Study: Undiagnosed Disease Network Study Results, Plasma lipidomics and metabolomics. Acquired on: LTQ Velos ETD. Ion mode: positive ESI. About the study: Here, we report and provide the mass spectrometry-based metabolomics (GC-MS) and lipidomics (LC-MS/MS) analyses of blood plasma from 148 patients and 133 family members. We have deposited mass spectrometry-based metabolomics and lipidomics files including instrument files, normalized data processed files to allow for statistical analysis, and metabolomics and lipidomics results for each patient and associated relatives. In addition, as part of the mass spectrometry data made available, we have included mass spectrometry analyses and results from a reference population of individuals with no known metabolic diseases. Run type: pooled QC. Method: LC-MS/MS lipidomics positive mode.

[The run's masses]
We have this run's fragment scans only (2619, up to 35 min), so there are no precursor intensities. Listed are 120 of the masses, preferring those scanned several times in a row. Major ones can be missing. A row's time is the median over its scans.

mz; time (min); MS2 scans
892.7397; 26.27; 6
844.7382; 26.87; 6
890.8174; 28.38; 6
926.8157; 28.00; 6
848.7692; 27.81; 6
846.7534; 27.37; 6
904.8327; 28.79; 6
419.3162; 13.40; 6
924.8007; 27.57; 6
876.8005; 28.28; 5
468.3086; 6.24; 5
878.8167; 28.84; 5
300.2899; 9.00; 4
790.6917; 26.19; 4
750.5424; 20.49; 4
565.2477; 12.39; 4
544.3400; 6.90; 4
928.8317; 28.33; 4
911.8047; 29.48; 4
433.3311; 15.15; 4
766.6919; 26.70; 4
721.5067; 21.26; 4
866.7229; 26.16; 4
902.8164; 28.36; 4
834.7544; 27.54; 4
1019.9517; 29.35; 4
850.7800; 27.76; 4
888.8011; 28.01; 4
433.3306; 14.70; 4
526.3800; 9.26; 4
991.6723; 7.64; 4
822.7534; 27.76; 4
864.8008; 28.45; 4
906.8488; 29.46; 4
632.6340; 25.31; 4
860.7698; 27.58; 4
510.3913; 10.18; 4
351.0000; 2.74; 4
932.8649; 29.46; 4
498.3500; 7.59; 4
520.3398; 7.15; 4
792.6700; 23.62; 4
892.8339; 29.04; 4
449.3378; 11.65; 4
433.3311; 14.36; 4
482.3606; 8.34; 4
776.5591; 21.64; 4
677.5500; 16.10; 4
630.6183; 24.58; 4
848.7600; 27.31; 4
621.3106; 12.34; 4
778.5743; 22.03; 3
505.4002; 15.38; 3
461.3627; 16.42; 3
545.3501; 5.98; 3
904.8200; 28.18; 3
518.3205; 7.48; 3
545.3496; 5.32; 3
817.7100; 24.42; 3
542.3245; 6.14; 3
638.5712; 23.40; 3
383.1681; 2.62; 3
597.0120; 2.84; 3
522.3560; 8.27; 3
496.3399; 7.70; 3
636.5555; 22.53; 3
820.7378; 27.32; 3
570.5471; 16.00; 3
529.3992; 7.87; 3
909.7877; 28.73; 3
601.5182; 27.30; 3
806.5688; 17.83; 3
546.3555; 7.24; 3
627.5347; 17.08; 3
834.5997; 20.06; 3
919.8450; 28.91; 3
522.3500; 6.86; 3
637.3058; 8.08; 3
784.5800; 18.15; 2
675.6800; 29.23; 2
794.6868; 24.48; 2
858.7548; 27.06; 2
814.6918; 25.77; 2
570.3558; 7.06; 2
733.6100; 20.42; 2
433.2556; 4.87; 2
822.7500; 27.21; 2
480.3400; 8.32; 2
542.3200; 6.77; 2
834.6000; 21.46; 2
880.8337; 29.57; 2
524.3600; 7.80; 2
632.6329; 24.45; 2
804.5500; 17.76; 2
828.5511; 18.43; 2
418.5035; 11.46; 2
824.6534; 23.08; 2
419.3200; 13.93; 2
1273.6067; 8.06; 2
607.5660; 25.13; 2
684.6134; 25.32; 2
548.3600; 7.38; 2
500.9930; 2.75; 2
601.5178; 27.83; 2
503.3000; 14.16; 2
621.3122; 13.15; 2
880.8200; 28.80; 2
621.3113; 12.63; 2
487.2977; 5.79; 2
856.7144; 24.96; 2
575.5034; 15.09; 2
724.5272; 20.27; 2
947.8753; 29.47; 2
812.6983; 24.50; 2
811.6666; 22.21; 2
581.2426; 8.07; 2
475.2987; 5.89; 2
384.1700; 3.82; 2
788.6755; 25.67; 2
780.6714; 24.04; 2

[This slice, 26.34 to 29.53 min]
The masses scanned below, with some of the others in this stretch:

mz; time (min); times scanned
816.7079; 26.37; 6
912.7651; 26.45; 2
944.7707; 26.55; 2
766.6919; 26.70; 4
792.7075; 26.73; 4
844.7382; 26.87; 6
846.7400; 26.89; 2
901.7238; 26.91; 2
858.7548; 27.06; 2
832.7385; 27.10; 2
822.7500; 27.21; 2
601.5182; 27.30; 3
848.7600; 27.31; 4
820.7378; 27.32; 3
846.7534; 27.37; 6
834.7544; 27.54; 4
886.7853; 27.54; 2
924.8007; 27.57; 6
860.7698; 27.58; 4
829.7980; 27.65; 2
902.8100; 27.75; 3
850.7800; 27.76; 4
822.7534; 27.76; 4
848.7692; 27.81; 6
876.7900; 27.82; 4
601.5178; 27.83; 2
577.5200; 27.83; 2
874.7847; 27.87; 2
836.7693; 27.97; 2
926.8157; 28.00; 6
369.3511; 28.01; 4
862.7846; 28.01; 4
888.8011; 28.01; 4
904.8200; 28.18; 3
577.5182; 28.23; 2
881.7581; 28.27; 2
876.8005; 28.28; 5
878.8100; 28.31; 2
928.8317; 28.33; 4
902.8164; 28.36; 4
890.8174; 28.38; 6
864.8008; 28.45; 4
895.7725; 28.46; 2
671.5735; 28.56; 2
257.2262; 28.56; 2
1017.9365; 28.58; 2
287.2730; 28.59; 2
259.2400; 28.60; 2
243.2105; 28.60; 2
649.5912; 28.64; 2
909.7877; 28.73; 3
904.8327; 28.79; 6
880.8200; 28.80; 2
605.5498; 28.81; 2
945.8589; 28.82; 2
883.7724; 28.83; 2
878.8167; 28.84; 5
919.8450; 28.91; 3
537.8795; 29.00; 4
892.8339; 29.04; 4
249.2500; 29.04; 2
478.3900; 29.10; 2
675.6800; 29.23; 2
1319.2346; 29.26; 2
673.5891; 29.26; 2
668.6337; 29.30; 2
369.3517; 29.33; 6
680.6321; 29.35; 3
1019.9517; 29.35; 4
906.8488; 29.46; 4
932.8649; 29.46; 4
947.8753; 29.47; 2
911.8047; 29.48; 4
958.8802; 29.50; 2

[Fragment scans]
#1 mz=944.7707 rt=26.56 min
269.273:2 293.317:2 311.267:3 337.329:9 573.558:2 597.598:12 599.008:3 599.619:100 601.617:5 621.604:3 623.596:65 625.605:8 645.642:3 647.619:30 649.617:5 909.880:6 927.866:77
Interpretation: Best ion formula, uncertain: C61H102NO6+.

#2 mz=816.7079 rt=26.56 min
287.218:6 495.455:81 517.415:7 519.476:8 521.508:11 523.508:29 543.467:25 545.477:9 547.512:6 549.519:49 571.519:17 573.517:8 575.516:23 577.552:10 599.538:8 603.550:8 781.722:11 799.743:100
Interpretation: Best ion formula, uncertain: C51H94NO6+.

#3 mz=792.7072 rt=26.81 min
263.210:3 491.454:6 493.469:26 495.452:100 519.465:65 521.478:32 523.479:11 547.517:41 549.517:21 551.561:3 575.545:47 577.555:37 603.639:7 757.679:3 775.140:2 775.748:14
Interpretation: Best ion formula, uncertain: C49H94NO6+.

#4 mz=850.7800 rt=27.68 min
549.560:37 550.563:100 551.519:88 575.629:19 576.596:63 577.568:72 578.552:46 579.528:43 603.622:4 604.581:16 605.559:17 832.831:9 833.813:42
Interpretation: Best ion formula, uncertain: C53H102NO6+. The selected precursor is its M+2 isotope peak.

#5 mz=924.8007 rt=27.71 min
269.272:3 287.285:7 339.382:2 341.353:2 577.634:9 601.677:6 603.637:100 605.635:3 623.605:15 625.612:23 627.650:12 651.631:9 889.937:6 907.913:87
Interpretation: Best ion formula, uncertain: C59H106NO6+.

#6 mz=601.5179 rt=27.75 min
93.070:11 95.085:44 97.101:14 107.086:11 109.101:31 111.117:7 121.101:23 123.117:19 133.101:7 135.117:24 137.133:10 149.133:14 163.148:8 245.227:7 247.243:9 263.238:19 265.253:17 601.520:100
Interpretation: Likely formula C39H70O5 ([M+H-H2O]+, ion C39H69O4+).
Peak formulas, by exact mass: 93.070 = C7H9+ | 95.085 = C7H11+ | 97.101 = C7H13+ | 107.086 = C8H11+ | 109.101 = C8H13+ | 111.117 = C8H15+ | 121.101 = C9H13+ | 123.117 = C9H15+ | 133.101 = C10H13+ | 135.117 = C10H15+ | 137.133 = C10H17+ | 149.133 = C11H17+ | 163.148 = C12H19+ | 245.227 = C18H29+ | 247.243 = C18H31+ | 263.238 = C18H31O+ | 265.253 = C18H33O+ | 601.520 = C39H69O4+ precursor

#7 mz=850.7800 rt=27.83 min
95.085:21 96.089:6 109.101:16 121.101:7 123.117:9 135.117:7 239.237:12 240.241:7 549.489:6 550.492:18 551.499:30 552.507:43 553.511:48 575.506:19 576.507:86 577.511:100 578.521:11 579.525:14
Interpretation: Composition C53H102NO6+; not identified further. The selected precursor is its M+2 isotope peak.

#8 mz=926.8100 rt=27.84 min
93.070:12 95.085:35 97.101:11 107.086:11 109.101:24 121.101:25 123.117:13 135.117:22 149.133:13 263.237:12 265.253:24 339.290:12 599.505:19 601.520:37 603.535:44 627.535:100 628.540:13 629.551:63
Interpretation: Best ion formula, uncertain: C59H106NO6+.

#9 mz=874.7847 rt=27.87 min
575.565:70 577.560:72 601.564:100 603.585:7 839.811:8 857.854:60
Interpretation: Composition C55H104NO6+; not identified further. This scan alone may not settle the call.

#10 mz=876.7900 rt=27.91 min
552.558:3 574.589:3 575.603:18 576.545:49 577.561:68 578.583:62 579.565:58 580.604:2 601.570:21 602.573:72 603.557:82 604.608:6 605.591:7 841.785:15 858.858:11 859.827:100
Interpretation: Best ion formula, uncertain: C55H104NO6+. The selected precursor is its M+2 isotope peak.

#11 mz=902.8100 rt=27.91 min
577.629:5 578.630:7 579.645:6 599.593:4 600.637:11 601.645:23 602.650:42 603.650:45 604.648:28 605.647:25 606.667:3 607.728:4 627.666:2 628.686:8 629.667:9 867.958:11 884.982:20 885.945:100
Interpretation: Best ion formula, uncertain: C57H106NO6+. The selected precursor is its M+2 isotope peak.

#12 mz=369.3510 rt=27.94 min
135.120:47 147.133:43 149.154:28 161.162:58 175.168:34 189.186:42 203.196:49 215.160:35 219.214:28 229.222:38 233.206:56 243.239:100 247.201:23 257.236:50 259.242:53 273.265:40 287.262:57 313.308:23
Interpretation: Best ion formula, uncertain: C27H45+. This scan alone may not settle the call. Some main peaks are unassigned, so the spectrum may be mixed.

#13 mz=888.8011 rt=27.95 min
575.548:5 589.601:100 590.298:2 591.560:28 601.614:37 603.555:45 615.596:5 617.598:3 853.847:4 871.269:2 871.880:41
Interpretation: Best ion formula, uncertain: C56H106NO6+.

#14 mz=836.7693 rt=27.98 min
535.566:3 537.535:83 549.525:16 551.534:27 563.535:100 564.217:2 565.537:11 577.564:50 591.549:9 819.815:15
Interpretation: Best ion formula, uncertain: C52H102NO6+.

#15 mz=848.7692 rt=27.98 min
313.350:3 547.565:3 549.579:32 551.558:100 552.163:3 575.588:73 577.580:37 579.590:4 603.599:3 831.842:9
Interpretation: Composition C53H102NO6+; not identified further. This scan alone may not settle the call.

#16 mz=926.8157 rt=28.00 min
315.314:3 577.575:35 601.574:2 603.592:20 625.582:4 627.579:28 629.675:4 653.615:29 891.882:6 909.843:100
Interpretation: Best ion formula, uncertain: C59H108NO6+.

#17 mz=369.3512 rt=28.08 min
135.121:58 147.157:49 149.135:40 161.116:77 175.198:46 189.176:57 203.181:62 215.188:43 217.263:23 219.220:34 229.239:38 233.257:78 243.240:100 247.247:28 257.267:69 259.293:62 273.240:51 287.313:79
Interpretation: Best ion formula, uncertain: C27H45+. This scan alone may not settle the call. Some main peaks are unassigned, so the spectrum may be mixed.

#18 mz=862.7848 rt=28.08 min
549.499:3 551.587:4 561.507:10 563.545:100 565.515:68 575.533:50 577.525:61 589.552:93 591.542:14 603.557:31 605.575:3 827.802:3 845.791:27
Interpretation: Best ion formula, uncertain: C54H104NO6+.

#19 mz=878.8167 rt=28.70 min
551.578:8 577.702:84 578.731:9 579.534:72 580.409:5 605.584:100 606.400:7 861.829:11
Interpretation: Best ion formula, uncertain: C55H108NO6+.
Peak formulas, by exact mass: 551.578 = C37H75O2+ | 579.534 = C37H71O4+ | 605.584 = C40H77O3+

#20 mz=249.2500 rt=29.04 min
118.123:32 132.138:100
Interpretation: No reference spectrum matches. No formula scored well.

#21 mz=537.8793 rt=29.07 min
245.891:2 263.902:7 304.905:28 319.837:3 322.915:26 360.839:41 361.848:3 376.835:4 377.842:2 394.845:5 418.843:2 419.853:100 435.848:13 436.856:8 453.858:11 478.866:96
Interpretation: Reads as inorganic or metal-containing ion.

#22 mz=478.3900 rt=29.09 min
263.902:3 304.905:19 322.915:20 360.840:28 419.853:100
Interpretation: Best ion formula, uncertain: C29H52NO4+. This scan alone may not settle the call. Some main peaks are unassigned, so the spectrum may be mixed.

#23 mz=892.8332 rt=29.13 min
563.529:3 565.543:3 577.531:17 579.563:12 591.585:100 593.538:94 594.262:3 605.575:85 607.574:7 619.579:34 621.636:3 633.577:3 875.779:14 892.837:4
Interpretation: Best ion formula, uncertain: C56H110NO6+.

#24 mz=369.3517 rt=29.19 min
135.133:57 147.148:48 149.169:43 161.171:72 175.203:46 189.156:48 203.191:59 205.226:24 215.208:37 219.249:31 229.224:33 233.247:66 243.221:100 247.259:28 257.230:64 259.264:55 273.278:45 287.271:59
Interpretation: Best ion formula, uncertain: C27H45+. This scan alone may not settle the call. Some main peaks are unassigned, so the spectrum may be mixed.

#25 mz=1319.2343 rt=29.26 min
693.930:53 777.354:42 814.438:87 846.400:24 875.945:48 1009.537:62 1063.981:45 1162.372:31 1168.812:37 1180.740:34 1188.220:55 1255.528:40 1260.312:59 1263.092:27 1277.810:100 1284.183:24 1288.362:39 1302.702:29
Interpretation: Composition C90H160NO4+; not identified further. This ion alone may not settle the call.

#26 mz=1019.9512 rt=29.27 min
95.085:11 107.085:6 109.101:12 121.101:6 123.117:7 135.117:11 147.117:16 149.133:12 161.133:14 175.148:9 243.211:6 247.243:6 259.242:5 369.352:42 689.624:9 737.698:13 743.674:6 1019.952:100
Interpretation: Likely formula C72H122O2 ([M+H]+, ion C72H123O2+). This scan alone may not settle the call.
Candidates for C72H122O2 [M+H]+, with the chance of each: CC(C)CCCC(C)C1CCC2C3CC=C4CC(CCCCCCCCC=CCCCCCCCC(=O)OC5CCC6(C)C(=CCC7C6CCC6(C)C(C(C)CCCC(C)C)CCC76)C5)CCC4(C)C3CCC12C, p=25% | other, p=75%
Peak formulas, by exact mass: 95.085 = C7H11+ | 107.085 = C8H11+ | 109.101 = C8H13+ | 121.101 = C9H13+ | 123.117 = C9H15+ | 135.117 = C10H15+ | 147.117 = C11H15+ | 149.133 = C11H17+ | 161.133 = C12H17+ | 175.148 = C13H19+ | 243.211 = C18H27+ | 247.243 = C18H31+ | 259.242 = C19H31+ | 369.352 = C27H45+ | 689.624 = C48H81O2+ | 737.698 = C54H89+ | 1019.952 = C72H123O2+ precursor

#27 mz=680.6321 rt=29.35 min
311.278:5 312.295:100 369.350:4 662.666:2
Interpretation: Best ion formula, uncertain: C46H82NO2+. This scan alone may not settle the call.

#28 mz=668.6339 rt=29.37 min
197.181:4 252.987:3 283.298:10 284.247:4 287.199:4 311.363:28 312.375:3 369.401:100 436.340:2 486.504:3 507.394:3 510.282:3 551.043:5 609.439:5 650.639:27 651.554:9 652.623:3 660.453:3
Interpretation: Composition C45H82NO2+; not identified further. This scan alone may not settle the call. Some main peaks are unassigned, so the spectrum may be mixed.

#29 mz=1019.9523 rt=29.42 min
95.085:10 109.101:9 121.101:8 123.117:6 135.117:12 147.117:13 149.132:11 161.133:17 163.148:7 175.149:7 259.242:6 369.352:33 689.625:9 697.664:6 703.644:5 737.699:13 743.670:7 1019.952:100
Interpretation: Best ion formula, uncertain: C72H123O2+.
Candidates for C72H122O2 [M+H]+, with the chance of each: CC(C)CCCC(C)C1CCC2C3CC=C4CC(CCCCCCCCC=CCCCCCCCC(=O)OC5CCC6(C)C(=CCC7C6CCC6(C)C(C(C)CCCC(C)C)CCC76)C5)CCC4(C)C3CCC12C, p=40% | other, p=60%
Peak formulas, by exact mass: 95.085 = C7H11+ | 109.101 = C8H13+ | 121.101 = C9H13+ | 123.117 = C9H15+ | 135.117 = C10H15+ | 147.117 = C11H15+ | 149.132 = C11H17+ | 161.133 = C12H17+ | 163.148 = C12H19+ | 175.149 = C13H19+ | 259.242 = C19H31+ | 369.352 = C27H45+ | 689.625 = C48H81O2+ | 697.664 = C51H85+ | 737.699 = C54H89+ | 743.670 = C52H87O2+ | 1019.952 = C72H123O2+ precursor

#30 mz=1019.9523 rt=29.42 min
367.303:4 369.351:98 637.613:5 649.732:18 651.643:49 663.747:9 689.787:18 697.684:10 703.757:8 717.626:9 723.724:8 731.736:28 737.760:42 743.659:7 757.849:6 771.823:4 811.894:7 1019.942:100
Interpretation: Likely formula C72H122O2 ([M+H]+, ion C72H123O2+). This scan alone may not settle the call.
Candidates for C72H122O2 [M+H]+, with the chance of each: CC(C)CCCC(C)C1CCC2C3CC=C4CC(CCCCCCCCC=CCCCCCCCC(=O)OC5CCC6(C)C(=CCC7C6CCC6(C)C(C(C)CCCC(C)C)CCC76)C5)CCC4(C)C3CCC12C, p=25% | other, p=75%
Peak formulas, by exact mass: 369.351 = C27H45+ | 651.643 = C46H83O+ | 689.787 = C49H101+ | 697.684 = C48H89O2+ | 757.849 = C54H109+ | 1019.942 = C72H123O2+ precursor

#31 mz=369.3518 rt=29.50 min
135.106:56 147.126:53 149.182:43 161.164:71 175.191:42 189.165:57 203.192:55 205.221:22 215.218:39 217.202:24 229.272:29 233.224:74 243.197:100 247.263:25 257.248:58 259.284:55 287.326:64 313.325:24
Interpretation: Best ion formula, uncertain: C27H45+. This scan alone may not settle the call. Some main peaks are unassigned, so the spectrum may be mixed.

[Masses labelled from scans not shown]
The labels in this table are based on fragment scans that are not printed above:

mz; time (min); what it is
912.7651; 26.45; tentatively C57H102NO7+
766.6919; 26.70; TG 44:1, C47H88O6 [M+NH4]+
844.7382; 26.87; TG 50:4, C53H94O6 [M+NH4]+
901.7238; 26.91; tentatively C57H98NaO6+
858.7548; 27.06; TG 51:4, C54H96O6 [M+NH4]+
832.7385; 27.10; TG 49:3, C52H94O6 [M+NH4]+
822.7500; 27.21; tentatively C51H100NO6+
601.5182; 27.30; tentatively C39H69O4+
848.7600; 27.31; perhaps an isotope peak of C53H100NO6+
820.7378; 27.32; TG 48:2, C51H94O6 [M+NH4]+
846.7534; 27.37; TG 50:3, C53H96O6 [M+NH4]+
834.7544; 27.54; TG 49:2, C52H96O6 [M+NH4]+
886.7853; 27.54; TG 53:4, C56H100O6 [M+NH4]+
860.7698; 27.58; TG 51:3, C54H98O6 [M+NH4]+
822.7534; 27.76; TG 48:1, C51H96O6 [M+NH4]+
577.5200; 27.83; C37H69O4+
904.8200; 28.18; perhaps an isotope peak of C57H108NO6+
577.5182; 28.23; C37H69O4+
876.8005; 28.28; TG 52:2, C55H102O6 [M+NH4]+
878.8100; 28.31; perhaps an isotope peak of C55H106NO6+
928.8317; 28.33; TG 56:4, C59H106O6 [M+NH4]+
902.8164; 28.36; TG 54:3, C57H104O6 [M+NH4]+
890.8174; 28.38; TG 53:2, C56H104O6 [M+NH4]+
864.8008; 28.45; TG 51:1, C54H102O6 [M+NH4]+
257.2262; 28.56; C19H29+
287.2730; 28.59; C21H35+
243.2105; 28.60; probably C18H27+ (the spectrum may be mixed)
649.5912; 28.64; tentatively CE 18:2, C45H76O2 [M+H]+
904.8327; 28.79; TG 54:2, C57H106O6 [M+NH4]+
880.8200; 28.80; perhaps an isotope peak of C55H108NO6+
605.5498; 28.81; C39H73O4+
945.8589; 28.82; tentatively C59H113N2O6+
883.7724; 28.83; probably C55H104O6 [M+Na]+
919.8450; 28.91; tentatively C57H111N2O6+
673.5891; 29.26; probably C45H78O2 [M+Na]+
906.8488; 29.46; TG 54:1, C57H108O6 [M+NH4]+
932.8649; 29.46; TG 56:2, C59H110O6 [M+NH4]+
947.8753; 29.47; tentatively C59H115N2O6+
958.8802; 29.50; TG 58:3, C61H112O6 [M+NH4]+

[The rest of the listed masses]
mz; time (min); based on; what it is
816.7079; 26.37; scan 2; tentatively C51H94NO6+
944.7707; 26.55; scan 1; tentatively C61H102NO6+
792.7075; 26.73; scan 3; tentatively C49H94NO6+
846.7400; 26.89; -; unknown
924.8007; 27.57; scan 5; tentatively C59H106NO6+
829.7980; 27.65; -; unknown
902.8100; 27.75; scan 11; perhaps an isotope peak of C57H106NO6+
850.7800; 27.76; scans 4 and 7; perhaps an isotope peak of C53H102NO6+
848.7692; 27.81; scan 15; probably C53H102NO6+
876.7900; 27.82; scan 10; perhaps an isotope peak of C55H104NO6+
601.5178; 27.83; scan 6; probably C39H70O5 [M+H-H2O]+
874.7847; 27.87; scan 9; probably C55H104NO6+
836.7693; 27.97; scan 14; tentatively C52H102NO6+
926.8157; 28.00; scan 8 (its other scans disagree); perhaps an isotope peak of C59H106NO6+
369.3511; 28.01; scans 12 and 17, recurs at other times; tentatively C27H45+ (the spectrum may be mixed) (perhaps background, or a peak's tail)
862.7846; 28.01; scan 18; tentatively C54H104NO6+
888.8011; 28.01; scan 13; tentatively C56H106NO6+
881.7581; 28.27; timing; probably [M+Na]+ of the molecule that gives 876.8005 (TG 52:2)
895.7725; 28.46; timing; probably [M+Na]+ of the molecule that gives 890.8174 (TG 53:2)
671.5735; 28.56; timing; probably [M+Na]+ of the molecule that gives 649.5912 (tentatively CE 18:2)
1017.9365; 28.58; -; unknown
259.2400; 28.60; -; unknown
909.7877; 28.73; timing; probably [M+Na]+ of the molecule that gives 904.8327 (TG 54:2)
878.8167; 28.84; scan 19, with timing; probably [M+NH4]+ of the molecule that gives 883.7724 (C55H104O6)
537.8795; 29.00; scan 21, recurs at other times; probably an inorganic or metal-containing ion (perhaps background, or a peak's tail)
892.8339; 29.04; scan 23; tentatively C56H110NO6+
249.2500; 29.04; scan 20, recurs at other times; unknown (perhaps background, or a peak's tail)
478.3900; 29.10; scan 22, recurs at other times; tentatively C29H52NO4+ (the spectrum may be mixed) (perhaps background, or a peak's tail)
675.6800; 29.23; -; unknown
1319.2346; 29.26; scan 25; probably C90H160NO4+
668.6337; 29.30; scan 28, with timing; probably [M+NH4]+ of the molecule that gives 673.5891 (C45H78O2)
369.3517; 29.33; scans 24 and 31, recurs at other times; tentatively C27H45+ (the spectrum may be mixed) (perhaps background, or a peak's tail)
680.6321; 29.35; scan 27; tentatively C46H82NO2+
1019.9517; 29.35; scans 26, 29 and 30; probably C72H122O2 [M+H]+
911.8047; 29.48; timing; probably [M+Na]+ of the molecule that gives 906.8488 (TG 54:1)

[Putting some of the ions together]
- At 28.28 min, 2 masses probably come from one molecule, TG 52:2 (C55H102O6): 876.8005 [M+NH4]+ and 881.7581 [M+Na]+.
- At 28.38 min, 2 masses probably come from one molecule, TG 53:2 (C56H104O6): 890.8174 [M+NH4]+ and 895.7725 [M+Na]+.
- At 28.64 min, 2 masses probably come from one molecule, tentatively CE 18:2 (C45H76O2): 649.5912 [M+H]+ and 671.5735 [M+Na]+.
- At 28.79 min, 2 masses probably come from one molecule, TG 54:2 (C57H106O6): 904.8327 [M+NH4]+ and 909.7877 [M+Na]+.
- At 28.83 min, 2 masses probably come from one molecule, C55H104O6: 883.7724 [M+Na]+ and 878.8167 [M+NH4]+.
- At 29.26 min, 2 masses probably come from one molecule, C45H78O2: 673.5891 [M+Na]+ and 668.6337 [M+NH4]+.
- At 29.46 min, 2 masses probably come from one molecule, TG 54:1 (C57H108O6): 906.8488 [M+NH4]+ and 911.8047 [M+Na]+.